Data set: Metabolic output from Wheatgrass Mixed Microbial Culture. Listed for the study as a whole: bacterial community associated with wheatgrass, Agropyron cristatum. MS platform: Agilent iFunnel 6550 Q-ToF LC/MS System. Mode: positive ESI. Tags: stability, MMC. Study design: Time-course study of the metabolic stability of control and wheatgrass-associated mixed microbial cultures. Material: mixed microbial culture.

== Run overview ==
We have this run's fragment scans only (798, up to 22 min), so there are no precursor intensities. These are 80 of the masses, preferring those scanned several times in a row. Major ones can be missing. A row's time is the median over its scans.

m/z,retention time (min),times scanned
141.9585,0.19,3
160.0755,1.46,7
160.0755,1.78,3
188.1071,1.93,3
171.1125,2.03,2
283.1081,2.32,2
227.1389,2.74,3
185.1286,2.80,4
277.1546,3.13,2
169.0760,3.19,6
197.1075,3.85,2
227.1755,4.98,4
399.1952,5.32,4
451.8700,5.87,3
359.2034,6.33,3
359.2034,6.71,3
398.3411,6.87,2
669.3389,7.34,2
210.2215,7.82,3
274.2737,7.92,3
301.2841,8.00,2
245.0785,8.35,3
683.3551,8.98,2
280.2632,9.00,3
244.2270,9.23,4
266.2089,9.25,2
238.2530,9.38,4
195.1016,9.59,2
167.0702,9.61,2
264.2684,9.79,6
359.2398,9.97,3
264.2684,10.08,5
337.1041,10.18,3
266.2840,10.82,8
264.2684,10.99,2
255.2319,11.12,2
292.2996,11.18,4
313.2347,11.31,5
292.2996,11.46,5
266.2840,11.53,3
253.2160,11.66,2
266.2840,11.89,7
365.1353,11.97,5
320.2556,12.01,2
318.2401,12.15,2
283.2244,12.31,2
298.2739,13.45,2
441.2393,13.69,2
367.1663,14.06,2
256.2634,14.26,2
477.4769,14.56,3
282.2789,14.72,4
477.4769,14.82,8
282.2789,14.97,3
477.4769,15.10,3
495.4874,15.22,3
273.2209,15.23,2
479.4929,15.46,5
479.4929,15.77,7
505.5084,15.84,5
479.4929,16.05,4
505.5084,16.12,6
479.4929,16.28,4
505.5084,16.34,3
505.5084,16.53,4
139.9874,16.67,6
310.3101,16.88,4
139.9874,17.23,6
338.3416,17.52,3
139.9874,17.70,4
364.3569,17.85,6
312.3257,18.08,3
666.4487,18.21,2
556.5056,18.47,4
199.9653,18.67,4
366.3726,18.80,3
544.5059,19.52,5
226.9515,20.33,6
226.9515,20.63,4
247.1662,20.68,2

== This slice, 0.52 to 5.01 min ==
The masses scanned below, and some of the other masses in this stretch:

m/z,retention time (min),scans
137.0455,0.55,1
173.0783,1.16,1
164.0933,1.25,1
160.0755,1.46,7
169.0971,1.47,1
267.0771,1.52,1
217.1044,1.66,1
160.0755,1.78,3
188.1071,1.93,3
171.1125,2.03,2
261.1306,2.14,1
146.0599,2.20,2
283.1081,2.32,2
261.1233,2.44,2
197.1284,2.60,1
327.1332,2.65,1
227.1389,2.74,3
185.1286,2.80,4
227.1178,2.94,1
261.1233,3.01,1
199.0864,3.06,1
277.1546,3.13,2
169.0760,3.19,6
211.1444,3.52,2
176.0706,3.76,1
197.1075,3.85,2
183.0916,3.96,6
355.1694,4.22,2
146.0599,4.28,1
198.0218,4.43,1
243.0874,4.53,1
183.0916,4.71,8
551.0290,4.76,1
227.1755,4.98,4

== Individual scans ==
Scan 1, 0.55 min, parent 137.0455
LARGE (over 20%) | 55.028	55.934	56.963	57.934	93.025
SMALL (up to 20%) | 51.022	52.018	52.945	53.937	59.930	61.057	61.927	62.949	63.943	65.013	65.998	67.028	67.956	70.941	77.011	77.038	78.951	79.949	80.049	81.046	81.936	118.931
Tentative composition C5H5N4O+. Some main peaks are unassigned, so the spectrum may be mixed.

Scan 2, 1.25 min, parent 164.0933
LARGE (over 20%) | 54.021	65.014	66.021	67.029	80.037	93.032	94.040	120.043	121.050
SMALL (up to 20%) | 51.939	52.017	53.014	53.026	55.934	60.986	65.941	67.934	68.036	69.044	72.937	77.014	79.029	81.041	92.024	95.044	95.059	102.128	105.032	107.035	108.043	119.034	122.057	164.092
C7H9N5, [M+H]+: 6-dimethylaminopurine or an isomer (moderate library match). CN(C)c1ncnc2[nH]cnc12. (Organoheterocyclic compounds / Imidazopyrimidines).
Peak assignments: 52.017 C3H2N+; 65.014 C3HN2+ loss of C4H9N3; 66.021 C3H2N2+•; 67.029 C3H3N2+ loss of C4H7N3; 69.044 C3H5N2+ loss of C4H5N3; 77.014 C4HN2+ loss of C3H9N3; 79.029 C4H3N2+ loss of C3H7N3; 80.037 C4H4N2+•; 92.024 C4H2N3+ loss of C3H8N2; 93.032 C4H3N3+•; 94.040 C4H4N3+ loss of C3H6N2; 107.035 C4H3N4+ loss of C3H7N; 119.034 C5H3N4+ loss of C2H7N; 120.043 C5H4N4+•; 121.050 C5H5N4+ loss of C2H5N; 164.092 precursor

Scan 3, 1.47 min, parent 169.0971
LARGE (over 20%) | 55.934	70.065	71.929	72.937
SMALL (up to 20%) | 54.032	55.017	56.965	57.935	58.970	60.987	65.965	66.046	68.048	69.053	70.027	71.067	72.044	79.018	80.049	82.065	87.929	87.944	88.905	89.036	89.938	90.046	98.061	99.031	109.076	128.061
C8H13N2O2+; most likely C8H12N2O2 as [M+H]+. No structure assigned. Some main peaks are unassigned, so the spectrum may be mixed.

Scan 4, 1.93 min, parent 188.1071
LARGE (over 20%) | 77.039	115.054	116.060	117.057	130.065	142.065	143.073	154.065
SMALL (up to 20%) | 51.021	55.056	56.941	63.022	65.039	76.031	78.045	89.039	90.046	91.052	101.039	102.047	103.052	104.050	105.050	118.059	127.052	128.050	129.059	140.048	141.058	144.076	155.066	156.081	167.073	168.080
C12H14NO+; most likely C12H13NO as [M+H]+. No structure assigned.
Peak assignments: 63.022 C5H3+; 65.039 C5H5+; 77.039 C6H5+; 89.039 C7H5+ loss of C5H9NO; 90.046 C7H6+•; 104.050 C7H6N+ loss of C5H8O; 115.054 C9H7+ loss of C3H7NO; 128.050 C9H6N+ loss of C3H8O; 130.065 C9H8N+ loss of C3H6O; 142.065 C10H8N+ loss of C2H6O; 143.073 C10H9N+•; 154.065 C11H8N+; 156.081 C11H10N+ loss of CH4O
Chance of each structure for C12H13NO [M+H]+: 0.43 3-quinolin-4-ylpropan-1-ol, OCCCc1ccnc2ccccc12; 0.57 none of these

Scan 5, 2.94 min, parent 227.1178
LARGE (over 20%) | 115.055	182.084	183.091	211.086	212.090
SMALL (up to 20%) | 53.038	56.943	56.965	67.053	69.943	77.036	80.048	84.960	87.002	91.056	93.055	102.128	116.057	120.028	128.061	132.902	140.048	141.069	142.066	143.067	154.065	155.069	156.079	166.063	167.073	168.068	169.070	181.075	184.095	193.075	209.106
The ion is C14H15N2O+.
Peak assignments: 53.038 C4H5+; 67.053 C5H7+; 80.048 C5H6N+; 115.055 C9H7+; 140.048 C10H6N+ loss of C4H9NO; 141.069 C11H9+ loss of C3H6N2O; 142.066 C10H8N+ loss of C4H7NO; 154.065 C11H8N+ loss of C3H7NO; 168.068 C11H8N2+•; 182.084 C12H10N2+•; 183.091 C12H11N2+ loss of C2H4O; 193.075 C13H9N2+; 209.106 C14H13N2+ loss of H2O; 211.086 C13H11N2O+ loss of CH4

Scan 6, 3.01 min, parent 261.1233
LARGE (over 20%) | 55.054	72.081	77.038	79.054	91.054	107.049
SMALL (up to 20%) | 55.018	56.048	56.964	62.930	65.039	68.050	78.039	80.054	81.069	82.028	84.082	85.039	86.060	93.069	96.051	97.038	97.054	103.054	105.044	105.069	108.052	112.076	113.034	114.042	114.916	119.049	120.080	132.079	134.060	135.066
C14H17N2O3+; most likely C14H16N2O3 as [M+H]+. No structure assigned.
Peak assignments: 55.054 C4H7+; 56.048 C3H6N+; 65.039 C5H5+; 68.050 C4H6N+; 72.081 C4H10N+; 77.038 C6H5+; 79.054 C6H7+; 81.069 C6H9+; 85.039 C3H5N2O+; 86.060 C4H8NO+; 91.054 C7H7+; 93.069 C7H9+; 103.054 C8H7+; 105.044 C6H5N2+; 107.049 C7H7O+; 112.076 C6H10NO+; 113.034 C4H5N2O2+; 119.049 C8H7O+; 120.080 C8H10N+

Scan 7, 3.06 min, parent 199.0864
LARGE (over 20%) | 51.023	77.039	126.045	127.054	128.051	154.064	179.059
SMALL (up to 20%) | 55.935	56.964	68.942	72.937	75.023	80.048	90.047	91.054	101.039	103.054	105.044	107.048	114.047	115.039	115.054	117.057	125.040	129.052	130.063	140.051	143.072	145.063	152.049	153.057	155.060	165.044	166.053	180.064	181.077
C12H11N2O+; most likely C12H10N2O as [M+H]+. No structure assigned.
Peak assignments: 51.023 C4H3+; 77.039 C6H5+; 91.054 C7H7+; 101.039 C8H5+ loss of C4H6N2O; 103.054 C8H7+ loss of C4H4N2O; 105.044 C6H5N2+ loss of C6H6O; 127.054 C10H7+ loss of C2H4N2O; 152.049 C11H6N+ loss of CH5NO; 153.057 C11H7N+•; 154.064 C11H8N+ loss of CH3NO; 155.060 C10H7N2+ loss of C2H4O

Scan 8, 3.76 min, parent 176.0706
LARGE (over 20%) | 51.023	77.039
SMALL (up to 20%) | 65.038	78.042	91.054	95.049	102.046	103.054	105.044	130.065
C10H10NO2+; most likely C10H9NO2 as [M+H]+. No structure assigned. Class: Indoles and derivatives.
Peak assignments: 51.023 C4H3+; 65.038 C5H5+; 77.039 C6H5+ loss of C4H5NO2; 91.054 C7H7+ loss of C3H3NO2; 95.049 C6H7O+ loss of C4H3NO; 103.054 C8H7+ loss of C2H3NO2; 130.065 C9H8N+ loss of CH2O2
Chance of each structure for C10H9NO2 [M+H]+: 0.13 Indole-3-acetic acid, O=C(O)Cc1c[nH]c2ccccc12; 0.08 indole-1-acetic acid, O=C(O)Cn1ccc2ccccc21; 0.79 none of these

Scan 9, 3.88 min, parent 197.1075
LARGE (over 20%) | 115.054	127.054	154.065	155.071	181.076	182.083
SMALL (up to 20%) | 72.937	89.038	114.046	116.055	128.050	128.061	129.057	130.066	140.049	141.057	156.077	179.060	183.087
C13H13N2+; most likely C13H12N2 as [M+H]+. No structure assigned.
Peak assignments: 115.054 C9H7+ loss of C4H6N2; 127.054 C10H7+ loss of C3H6N2; 128.050 C9H6N+ loss of C4H7N; 140.049 C10H6N+ loss of C3H7N; 154.065 C11H8N+ loss of C2H5N; 181.076 C12H9N2+ loss of CH4; 182.083 C12H10N2+•
Chance of each structure for C13H12N2 [M+H]+: 0.44 Ethylbeta-carboline, CCc1nccc2c1[nH]c1ccccc12; 0.56 none of these

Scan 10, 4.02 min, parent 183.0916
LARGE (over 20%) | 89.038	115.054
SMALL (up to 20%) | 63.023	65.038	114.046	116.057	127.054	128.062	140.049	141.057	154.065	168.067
Putatively Harman (C12H10N2, [M+H]+): Cc1nccc2c1[nH]c1ccccc12. Belongs to Alkaloids and derivatives > Harmala alkaloids.
Peak assignments: 63.023 C5H3+; 65.038 C5H5+; 89.038 C7H5+ loss of C5H6N2; 115.054 C9H7+ loss of C3H4N2; 140.049 C10H6N+ loss of C2H5N; 154.065 C11H8N+ loss of CH3N

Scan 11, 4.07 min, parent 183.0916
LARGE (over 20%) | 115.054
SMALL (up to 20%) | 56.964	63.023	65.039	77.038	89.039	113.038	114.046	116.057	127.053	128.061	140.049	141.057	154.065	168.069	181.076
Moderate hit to Harman, Cc1nccc2c1[nH]c1ccccc12; C12H10N2 as [M+H]+. The formula is firmer than the structure. Class: Alkaloids and derivatives > Harmala alkaloids.
Peak assignments: 89.039 C7H5+ loss of C5H6N2; 115.054 C9H7+ loss of C3H4N2; 140.049 C10H6N+ loss of C2H5N; 154.065 C11H8N+ loss of CH3N

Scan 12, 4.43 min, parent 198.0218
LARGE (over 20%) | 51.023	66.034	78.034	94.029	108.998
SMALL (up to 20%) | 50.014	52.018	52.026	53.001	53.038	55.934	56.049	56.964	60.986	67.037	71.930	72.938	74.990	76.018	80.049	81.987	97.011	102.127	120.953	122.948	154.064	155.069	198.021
C8H8NO3S+; most likely C8H7NO3S as [M+H]+. No structure assigned. Class: Pyridines and derivatives.
Peak assignments: 51.023 C4H3+; 52.018 C3H2N+; 53.038 C4H5+; 66.034 C4H4N+; 74.990 C2H3OS+; 78.034 C5H4N+; 80.049 C5H6N+; 81.987 C4H2S+•; 94.029 C5H4NO+; 97.011 C5H5S+; 108.998 C5H3NS+•; 198.021 precursor
Chance of each structure for C8H7NO3S [M+H]+: 0.13 6-methylsulfanylcarbonylpyridine-2-carboxylic acid, CSC(=O)c1cccc(C(=O)O)n1 (in silico); 0.87 none of these

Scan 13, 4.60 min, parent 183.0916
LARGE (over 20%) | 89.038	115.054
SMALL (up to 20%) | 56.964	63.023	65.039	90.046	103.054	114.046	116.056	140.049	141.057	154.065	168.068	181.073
Formula C12H10N2, ion [M+H]+. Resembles Harman (Cc1nccc2c1[nH]c1ccccc12) but not peak for peak; possibly an isomer. (Alkaloids and derivatives / Harmala alkaloids).
Peak assignments: 63.023 C5H3+; 65.039 C5H5+; 89.038 C7H5+ loss of C5H6N2; 115.054 C9H7+ loss of C3H4N2; 140.049 C10H6N+ loss of C2H5N; 154.065 C11H8N+ loss of CH3N

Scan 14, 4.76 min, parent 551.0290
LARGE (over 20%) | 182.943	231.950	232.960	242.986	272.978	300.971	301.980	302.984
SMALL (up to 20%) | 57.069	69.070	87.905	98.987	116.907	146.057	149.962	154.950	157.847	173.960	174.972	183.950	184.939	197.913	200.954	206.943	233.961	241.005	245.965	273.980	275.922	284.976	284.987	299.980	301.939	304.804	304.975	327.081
Likely inorganic or metal-containing ion.

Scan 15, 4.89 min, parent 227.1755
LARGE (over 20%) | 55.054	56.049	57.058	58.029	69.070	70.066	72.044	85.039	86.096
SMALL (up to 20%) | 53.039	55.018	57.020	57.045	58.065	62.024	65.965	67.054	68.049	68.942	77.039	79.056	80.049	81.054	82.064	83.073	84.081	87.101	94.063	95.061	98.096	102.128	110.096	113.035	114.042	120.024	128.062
C12H23N2O2+; most likely C12H22N2O2 as [M+H]+. No structure assigned. Class: Carboxylic acids and derivatives.
Peak assignments: 53.039 C4H5+; 55.018 C3H3O+; 55.054 C4H7+; 56.049 C3H6N+; 57.045 C2H5N2+; 58.029 C2H4NO+; 58.065 C3H8N+; 62.024 CH4NO2+; 67.054 C5H7+; 68.049 C4H6N+; 69.070 C5H9+; 70.066 C4H8N+; 72.044 C3H6NO+; 77.039 C6H5+; 80.049 C5H6N+; 82.064 C5H8N+; 84.081 C5H10N+; 85.039 C3H5N2O+; 86.096 C5H12N+; 98.096 C6H12N+; 102.128 C6H16N+; 110.096 C7H12N+; 113.035 C4H5N2O2+

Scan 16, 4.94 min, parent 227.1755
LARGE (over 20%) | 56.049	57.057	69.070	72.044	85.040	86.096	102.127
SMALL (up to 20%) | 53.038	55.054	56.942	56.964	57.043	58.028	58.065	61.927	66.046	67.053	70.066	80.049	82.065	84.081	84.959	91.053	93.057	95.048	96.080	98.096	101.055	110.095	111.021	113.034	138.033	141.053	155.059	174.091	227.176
C12H23N2O2+; most likely C12H22N2O2 as [M+H]+. No structure assigned. Class: Carboxylic acids and derivatives.
Peak assignments: 53.038 C4H5+; 55.054 C4H7+; 56.049 C3H6N+; 58.028 C2H4NO+; 58.065 C3H8N+; 67.053 C5H7+; 69.070 C5H9+; 70.066 C4H8N+; 72.044 C3H6NO+; 80.049 C5H6N+; 82.065 C5H8N+; 84.081 C5H10N+; 85.040 C3H5N2O+; 86.096 C5H12N+; 96.080 C6H10N+; 98.096 C6H12N+; 102.127 C6H16N+; 113.034 C4H5N2O2+; 227.176 precursor

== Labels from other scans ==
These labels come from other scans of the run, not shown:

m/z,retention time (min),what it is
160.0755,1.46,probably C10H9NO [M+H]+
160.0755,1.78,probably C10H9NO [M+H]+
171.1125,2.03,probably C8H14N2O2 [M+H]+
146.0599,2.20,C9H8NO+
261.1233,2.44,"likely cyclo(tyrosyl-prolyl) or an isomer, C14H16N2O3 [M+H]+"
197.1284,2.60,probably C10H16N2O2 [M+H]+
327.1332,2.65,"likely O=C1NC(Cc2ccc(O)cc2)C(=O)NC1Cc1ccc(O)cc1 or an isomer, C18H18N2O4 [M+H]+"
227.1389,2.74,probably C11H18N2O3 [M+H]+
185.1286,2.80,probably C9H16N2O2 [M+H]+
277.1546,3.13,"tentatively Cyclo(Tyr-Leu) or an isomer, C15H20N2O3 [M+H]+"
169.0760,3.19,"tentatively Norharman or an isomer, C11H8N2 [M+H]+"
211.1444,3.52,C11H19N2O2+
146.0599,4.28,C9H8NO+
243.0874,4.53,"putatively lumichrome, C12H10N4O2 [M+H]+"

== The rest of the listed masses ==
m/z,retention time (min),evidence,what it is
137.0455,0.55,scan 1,tentatively C5H5N4O+ (the spectrum may be mixed)
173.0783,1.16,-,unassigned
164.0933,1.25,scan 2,"tentatively 6-dimethylaminopurine or an isomer, C7H9N5 [M+H]+"
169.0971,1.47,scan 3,probably C8H12N2O2 [M+H]+ (the spectrum may be mixed)
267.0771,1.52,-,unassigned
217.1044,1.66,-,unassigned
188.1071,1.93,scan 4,probably C12H13NO [M+H]+
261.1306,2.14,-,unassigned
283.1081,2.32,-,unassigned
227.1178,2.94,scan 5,C14H15N2O+
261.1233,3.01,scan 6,probably C14H16N2O3 [M+H]+
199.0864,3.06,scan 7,probably C12H10N2O [M+H]+
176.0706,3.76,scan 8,probably C10H9NO2 [M+H]+
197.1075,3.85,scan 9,probably C13H12N2 [M+H]+
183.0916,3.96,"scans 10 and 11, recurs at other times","putatively Harman, C12H10N2 [M+H]+ (perhaps background, or a peak's tail)"
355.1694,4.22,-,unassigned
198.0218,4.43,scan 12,probably C8H7NO3S [M+H]+
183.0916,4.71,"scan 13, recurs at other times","tentatively Harman or an isomer, C12H10N2 [M+H]+ (perhaps background, or a peak's tail)"
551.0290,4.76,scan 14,probably an inorganic or metal-containing ion
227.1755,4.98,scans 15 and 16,probably C12H22N2O2 [M+H]+